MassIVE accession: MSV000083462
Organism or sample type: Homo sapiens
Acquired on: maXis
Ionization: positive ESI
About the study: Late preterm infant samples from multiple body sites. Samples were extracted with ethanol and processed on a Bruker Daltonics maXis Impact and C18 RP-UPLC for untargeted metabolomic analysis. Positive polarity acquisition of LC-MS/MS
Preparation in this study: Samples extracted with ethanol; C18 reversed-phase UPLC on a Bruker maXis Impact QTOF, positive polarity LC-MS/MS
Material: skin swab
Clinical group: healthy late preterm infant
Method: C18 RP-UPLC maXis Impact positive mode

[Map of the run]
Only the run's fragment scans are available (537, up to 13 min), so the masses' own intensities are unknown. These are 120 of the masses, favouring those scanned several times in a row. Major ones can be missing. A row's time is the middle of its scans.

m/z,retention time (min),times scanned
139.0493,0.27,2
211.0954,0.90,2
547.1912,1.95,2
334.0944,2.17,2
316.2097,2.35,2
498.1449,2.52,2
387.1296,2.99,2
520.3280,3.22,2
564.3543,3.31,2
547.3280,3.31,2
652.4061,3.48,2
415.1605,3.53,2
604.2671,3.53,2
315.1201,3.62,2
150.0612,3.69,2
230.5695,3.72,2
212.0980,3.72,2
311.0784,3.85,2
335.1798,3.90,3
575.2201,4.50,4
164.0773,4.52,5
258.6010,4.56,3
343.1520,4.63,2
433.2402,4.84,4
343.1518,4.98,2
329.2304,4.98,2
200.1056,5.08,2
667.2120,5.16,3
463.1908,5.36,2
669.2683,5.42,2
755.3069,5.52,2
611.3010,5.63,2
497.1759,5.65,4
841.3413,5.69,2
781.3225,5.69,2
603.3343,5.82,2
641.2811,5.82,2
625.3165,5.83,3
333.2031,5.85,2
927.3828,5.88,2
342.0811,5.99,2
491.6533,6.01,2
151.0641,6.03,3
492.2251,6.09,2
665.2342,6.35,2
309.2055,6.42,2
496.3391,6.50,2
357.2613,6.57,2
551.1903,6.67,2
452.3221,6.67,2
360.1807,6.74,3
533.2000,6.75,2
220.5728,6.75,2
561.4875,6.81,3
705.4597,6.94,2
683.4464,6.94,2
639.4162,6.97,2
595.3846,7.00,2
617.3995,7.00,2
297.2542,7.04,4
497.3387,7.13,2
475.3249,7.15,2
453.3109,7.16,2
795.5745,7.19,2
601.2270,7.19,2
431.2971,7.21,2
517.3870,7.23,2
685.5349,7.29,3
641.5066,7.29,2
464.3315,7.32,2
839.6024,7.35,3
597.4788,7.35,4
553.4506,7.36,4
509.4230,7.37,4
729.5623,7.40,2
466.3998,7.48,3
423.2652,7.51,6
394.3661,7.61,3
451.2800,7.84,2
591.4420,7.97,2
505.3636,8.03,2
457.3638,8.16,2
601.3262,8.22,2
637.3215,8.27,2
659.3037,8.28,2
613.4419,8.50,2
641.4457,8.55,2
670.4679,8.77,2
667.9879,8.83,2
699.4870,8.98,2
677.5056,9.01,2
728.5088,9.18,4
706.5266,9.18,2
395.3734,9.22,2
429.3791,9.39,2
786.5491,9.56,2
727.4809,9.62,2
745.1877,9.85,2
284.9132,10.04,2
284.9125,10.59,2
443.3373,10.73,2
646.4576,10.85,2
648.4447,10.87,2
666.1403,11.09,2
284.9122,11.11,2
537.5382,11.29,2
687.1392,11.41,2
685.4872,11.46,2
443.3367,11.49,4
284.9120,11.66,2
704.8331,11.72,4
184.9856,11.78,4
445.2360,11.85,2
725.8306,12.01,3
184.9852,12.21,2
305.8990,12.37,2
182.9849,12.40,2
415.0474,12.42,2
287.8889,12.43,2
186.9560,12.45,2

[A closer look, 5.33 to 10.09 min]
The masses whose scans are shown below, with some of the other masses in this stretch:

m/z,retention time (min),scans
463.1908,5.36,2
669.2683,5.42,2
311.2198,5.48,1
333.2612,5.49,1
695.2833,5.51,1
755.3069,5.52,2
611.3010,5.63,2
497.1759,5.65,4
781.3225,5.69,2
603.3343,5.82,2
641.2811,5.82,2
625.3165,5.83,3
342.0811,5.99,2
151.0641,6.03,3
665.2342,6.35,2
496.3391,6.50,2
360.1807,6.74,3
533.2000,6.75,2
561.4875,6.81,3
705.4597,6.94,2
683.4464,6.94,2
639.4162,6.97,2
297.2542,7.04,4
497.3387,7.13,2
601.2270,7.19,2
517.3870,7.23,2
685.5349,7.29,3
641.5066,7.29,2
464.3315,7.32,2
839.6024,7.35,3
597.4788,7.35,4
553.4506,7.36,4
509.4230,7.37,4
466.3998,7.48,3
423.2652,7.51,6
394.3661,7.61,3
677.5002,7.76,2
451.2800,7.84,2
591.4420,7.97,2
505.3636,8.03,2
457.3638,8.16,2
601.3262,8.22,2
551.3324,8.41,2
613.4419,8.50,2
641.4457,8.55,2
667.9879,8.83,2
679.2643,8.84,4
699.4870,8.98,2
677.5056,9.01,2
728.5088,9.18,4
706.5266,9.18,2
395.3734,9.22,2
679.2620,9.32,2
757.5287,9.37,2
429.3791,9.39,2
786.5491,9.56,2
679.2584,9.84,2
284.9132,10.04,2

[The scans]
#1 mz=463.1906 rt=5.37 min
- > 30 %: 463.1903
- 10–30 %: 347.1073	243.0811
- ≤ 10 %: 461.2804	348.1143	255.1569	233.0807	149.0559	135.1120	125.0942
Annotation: C22H32NaO9+; most likely C22H32O9 as [M+Na]+. No structure assigned. This scan alone may not settle the call. Estimated probability 0.82.
Assigned peaks: m/z 125.0942 C6H14NaO+; m/z 149.0559 C7H10NaO2+; m/z 347.1073 C16H20NaO7+; m/z 463.1903 C22H32NaO9+ (precursor)

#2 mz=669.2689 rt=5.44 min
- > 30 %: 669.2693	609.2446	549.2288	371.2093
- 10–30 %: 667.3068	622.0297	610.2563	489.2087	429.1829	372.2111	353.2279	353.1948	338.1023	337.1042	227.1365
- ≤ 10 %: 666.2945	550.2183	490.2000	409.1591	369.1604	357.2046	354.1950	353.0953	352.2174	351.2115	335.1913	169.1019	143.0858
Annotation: C30H46NaO15+; most likely C30H46O15 as [M+Na]+. No structure assigned. This scan alone may not settle the call. Estimated probability 0.71.
Assigned peaks: m/z 143.0858 C11H11+; m/z 169.1019 C13H13+; m/z 371.2093 C19H31O7+; m/z 409.1591 C13H29O14+; m/z 489.2087 C24H34NaO9+; m/z 669.2693 C30H46NaO15+ (precursor)

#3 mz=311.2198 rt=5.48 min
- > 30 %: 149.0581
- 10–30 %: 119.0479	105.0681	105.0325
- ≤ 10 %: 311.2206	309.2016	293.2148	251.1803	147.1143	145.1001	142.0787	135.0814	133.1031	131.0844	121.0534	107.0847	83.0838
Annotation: C18H31O4+; most likely C18H30O4 as [M+H]+. No structure assigned. Estimated probability 0.70.
Assigned peaks: m/z 83.0838 C6H11+; m/z 105.0325 C7H5O+; m/z 107.0847 C8H11+; m/z 119.0479 C8H7O+; m/z 131.0844 C10H11+; m/z 133.1031 C10H13+; m/z 135.0814 C9H11O+; m/z 145.1001 C11H13+; m/z 149.0581 C9H9O2+; m/z 293.2148 C18H29O3+; m/z 311.2206 C18H31O4+ (precursor)

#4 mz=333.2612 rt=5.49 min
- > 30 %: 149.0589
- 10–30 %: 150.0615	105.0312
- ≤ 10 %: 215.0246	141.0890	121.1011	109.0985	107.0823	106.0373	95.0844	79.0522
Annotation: The ion is C18H37O5+. This scan alone may not settle the call.

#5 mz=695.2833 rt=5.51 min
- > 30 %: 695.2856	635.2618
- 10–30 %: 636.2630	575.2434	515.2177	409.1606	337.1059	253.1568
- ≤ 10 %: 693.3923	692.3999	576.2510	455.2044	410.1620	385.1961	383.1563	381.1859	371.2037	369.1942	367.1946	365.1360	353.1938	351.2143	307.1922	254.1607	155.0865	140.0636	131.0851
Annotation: Tentative composition C32H48NaO15+. Estimated probability 0.58.
Assigned peaks: m/z 155.0865 C12H11+; m/z 369.1942 C19H29O7+; m/z 385.1961 C21H30NaO5+; m/z 455.2044 C24H32NaO7+; m/z 515.2177 C24H35O12+; m/z 635.2618 C30H44NaO13+; m/z 695.2856 C32H48NaO15+ (precursor)

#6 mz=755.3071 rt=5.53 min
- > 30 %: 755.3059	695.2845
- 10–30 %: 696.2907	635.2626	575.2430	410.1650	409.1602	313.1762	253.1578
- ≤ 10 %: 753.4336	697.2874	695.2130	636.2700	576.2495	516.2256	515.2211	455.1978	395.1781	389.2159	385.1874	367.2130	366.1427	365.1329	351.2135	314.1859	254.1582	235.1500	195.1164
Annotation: Tentative composition C34H52NaO17+. Estimated probability 0.67.
Assigned peaks: m/z 235.1500 C18H19+; m/z 313.1762 C18H26NaO3+; m/z 515.2211 C26H36NaO9+; m/z 575.2430 C28H40NaO11+; m/z 695.2845 C32H48NaO15+; m/z 755.3059 C34H52NaO17+ (precursor)

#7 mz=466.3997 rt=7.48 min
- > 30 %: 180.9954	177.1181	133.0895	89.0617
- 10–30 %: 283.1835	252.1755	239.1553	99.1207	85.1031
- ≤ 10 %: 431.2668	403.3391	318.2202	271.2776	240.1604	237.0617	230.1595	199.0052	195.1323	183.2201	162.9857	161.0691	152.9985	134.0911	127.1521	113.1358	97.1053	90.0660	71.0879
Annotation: Low-mass fragments fit 89.0617 C4H9O2+, 85.1031 C6H13+.

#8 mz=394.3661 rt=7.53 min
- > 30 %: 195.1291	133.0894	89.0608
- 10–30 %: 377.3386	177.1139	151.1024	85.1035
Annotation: Neutral losses: NH3 to 377.3386. Low-mass fragments fit 89.0608 C4H9O2+.

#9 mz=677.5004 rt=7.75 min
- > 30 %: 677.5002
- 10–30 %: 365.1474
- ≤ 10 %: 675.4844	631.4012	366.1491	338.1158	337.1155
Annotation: Tentative composition C40H69O8+. This ion alone may not settle the call.

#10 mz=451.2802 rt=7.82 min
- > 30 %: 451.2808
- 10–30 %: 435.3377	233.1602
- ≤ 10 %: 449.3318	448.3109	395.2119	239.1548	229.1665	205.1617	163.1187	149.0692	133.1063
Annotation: Tentative composition C27H40NaO4+. This ion alone may not settle the call.

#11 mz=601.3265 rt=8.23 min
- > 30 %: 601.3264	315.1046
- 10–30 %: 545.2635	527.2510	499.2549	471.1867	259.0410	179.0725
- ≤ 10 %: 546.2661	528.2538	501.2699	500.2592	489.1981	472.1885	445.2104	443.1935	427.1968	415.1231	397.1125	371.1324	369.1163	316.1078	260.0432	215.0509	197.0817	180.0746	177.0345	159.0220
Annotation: Candidate ion formulas, none certain: C30H49O12+, score 0.11. Neutral losses: C4H8 to 545.2635.

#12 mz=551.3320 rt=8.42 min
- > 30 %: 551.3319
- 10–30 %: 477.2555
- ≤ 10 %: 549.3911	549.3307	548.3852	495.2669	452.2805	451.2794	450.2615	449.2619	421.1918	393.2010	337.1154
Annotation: C33H44FN2O4+; most likely C33H43FN2O4 as [M+H]+. No structure assigned. This scan alone may not settle the call. Estimated probability 0.71.
Chance of each structure for C33H43FN2O4 [M+H]+: 0.27 Cc1nc2c(cc(C3CCC(C)(C)CC3)n2C)c(-c2cc(F)c3c(c2C)CCCO3)c1C(OC(C)(C)C)C(=O)O; 0.73 none of these
Assigned peaks: m/z 337.1154 C19H17N2O4+; m/z 393.2010 C24H26FN2O2+; m/z 421.1918 C25H26FN2O3+; m/z 477.2555 C29H34FN2O3+; m/z 495.2669 C29H36FN2O4+; m/z 551.3319 C33H44FN2O4+ (precursor)

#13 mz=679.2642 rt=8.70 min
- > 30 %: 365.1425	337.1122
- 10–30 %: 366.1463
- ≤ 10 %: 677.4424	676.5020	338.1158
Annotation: Candidate ion formulas, none certain: C33H43O15+, score 0.21.

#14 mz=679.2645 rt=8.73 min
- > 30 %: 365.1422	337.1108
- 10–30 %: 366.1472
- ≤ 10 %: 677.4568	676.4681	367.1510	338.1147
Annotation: Candidate ion formulas, none certain: C33H43O15+, score 0.21.

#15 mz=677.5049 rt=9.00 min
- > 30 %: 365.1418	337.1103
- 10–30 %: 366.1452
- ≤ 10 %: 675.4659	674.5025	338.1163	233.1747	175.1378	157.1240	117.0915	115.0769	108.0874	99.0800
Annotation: Tentative composition C37H70N2NaO7+. This scan alone may not settle the call.

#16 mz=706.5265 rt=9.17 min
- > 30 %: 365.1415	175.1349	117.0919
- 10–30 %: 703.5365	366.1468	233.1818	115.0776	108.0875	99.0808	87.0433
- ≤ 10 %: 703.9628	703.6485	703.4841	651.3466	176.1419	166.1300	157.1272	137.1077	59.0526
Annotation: Tentative composition C41H73NO6P+. This ion alone may not settle the call.

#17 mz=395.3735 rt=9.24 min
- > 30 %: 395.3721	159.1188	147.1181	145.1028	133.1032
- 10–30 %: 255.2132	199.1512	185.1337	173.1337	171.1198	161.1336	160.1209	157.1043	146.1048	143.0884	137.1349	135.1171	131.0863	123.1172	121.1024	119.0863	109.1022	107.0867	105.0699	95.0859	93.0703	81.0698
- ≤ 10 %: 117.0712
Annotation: Low-mass fragments fit 121.1024 C9H13+, 109.1022 C8H13+, 107.0867 C8H11+.

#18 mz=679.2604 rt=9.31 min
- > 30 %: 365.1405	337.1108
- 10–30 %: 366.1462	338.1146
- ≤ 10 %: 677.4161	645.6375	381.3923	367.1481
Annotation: Candidate ion formulas, none certain: C33H43O15+, score 0.30.

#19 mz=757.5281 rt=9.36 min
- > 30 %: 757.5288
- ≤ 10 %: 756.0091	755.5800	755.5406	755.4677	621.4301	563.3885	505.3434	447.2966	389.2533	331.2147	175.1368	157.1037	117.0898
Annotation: Tentative composition C42H75N2NaO6P+. This ion alone may not settle the call. Estimated probability 0.86.
Assigned peaks: m/z 117.0898 C6H13O2+; m/z 757.5288 C42H75N2NaO6P+ (precursor)

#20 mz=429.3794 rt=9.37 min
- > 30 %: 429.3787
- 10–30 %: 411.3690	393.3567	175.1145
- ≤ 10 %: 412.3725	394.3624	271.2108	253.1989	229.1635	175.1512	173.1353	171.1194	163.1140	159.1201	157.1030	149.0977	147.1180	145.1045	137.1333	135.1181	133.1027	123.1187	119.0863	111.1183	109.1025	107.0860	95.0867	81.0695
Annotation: The ion is C29H49O2+. Estimated probability 1.00. Likely class: Steroids and steroid derivatives.
Assigned peaks: m/z 81.0695 C6H9+; m/z 95.0867 C7H11+; m/z 107.0860 C8H11+; m/z 109.1025 C8H13+; m/z 111.1183 C8H15+; m/z 119.0863 C9H11+; m/z 123.1187 C9H15+; m/z 133.1027 C10H13+; m/z 135.1181 C10H15+; m/z 137.1333 C10H17+; m/z 147.1180 C11H15+; m/z 149.0977 C10H13O+; m/z 157.1030 C12H13+; m/z 163.1140 C11H15O+; m/z 393.3567 C29H45+

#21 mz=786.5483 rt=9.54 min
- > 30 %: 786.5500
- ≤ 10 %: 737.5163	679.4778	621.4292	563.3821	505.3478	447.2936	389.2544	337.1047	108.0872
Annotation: Tentatively the lipid PC O-36:6 (C44H78NO7P, [M+Na]+). This ion alone may not settle the call. Estimated probability 0.57.

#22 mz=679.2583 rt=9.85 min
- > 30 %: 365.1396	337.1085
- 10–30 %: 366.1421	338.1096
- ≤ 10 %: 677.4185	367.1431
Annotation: Candidate ion formulas, none certain: C33H43O15+, score 0.27.

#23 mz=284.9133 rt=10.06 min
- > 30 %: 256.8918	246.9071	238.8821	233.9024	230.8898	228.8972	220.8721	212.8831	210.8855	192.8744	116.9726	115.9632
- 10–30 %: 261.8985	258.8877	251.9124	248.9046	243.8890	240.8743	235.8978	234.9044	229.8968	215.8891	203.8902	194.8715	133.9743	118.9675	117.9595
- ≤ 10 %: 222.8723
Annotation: Likely inorganic or metal-containing ion. Estimated probability 0.80.

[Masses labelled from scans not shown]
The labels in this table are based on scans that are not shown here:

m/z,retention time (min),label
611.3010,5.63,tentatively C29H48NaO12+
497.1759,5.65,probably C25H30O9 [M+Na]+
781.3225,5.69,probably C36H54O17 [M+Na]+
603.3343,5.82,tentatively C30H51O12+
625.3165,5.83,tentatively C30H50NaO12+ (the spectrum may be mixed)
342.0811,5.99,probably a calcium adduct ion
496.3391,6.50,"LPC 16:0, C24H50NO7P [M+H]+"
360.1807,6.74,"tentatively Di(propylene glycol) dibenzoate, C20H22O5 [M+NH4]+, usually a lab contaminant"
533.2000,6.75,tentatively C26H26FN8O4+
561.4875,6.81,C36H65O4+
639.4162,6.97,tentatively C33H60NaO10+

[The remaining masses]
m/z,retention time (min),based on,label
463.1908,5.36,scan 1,probably C22H32O9 [M+Na]+
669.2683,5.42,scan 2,probably C30H46O15 [M+Na]+
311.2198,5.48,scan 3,probably C18H30O4 [M+H]+
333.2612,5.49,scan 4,probably C18H37O5+
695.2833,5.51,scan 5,tentatively C32H48NaO15+
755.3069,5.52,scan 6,tentatively C34H52NaO17+
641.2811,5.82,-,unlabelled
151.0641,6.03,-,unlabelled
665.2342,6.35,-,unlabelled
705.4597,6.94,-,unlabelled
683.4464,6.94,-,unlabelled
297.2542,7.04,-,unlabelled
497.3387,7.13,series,"probably a PEG-type polymer or detergent, one of a series 44.026 Da apart in neutral mass"
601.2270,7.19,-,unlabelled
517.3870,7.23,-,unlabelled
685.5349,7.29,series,"probably a PEG-type polymer or detergent, one of a series 44.026 Da apart in neutral mass"
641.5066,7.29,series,"probably a PEG-type polymer or detergent, one of a series 44.026 Da apart in neutral mass"
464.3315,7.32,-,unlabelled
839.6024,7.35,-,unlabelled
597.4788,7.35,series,"probably a PEG-type polymer or detergent, one of a series 44.026 Da apart in neutral mass"
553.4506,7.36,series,"probably a PEG-type polymer or detergent, one of a series 44.026 Da apart in neutral mass"
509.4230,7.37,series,"probably a PEG-type polymer or detergent, one of a series 44.026 Da apart in neutral mass"
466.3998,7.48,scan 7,unlabelled
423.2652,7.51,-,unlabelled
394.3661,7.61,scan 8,unlabelled
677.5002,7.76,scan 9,tentatively C40H69O8+
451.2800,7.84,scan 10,tentatively C27H40NaO4+
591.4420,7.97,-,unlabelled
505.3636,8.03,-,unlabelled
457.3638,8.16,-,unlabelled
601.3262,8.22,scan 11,unlabelled
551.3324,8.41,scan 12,probably C33H43FN2O4 [M+H]+
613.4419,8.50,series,"probably a PEG-type polymer or detergent, one of a series 44.026 Da apart in neutral mass"
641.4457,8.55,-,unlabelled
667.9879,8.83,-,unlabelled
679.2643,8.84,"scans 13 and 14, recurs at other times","unlabelled (perhaps background, or a peak's tail)"
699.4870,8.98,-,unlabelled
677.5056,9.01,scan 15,tentatively C37H70N2NaO7+
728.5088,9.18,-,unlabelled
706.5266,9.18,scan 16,tentatively C41H73NO6P+
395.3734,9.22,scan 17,unlabelled
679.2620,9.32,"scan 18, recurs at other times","unlabelled (perhaps background, or a peak's tail)"
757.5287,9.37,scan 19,tentatively C42H75N2NaO6P+
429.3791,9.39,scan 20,C29H49O2+
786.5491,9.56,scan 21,"tentatively PC O-36:6, C44H78NO7P [M+Na]+"
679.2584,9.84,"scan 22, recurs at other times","unlabelled (perhaps background, or a peak's tail)"
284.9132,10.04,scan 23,probably an inorganic or metal-containing ion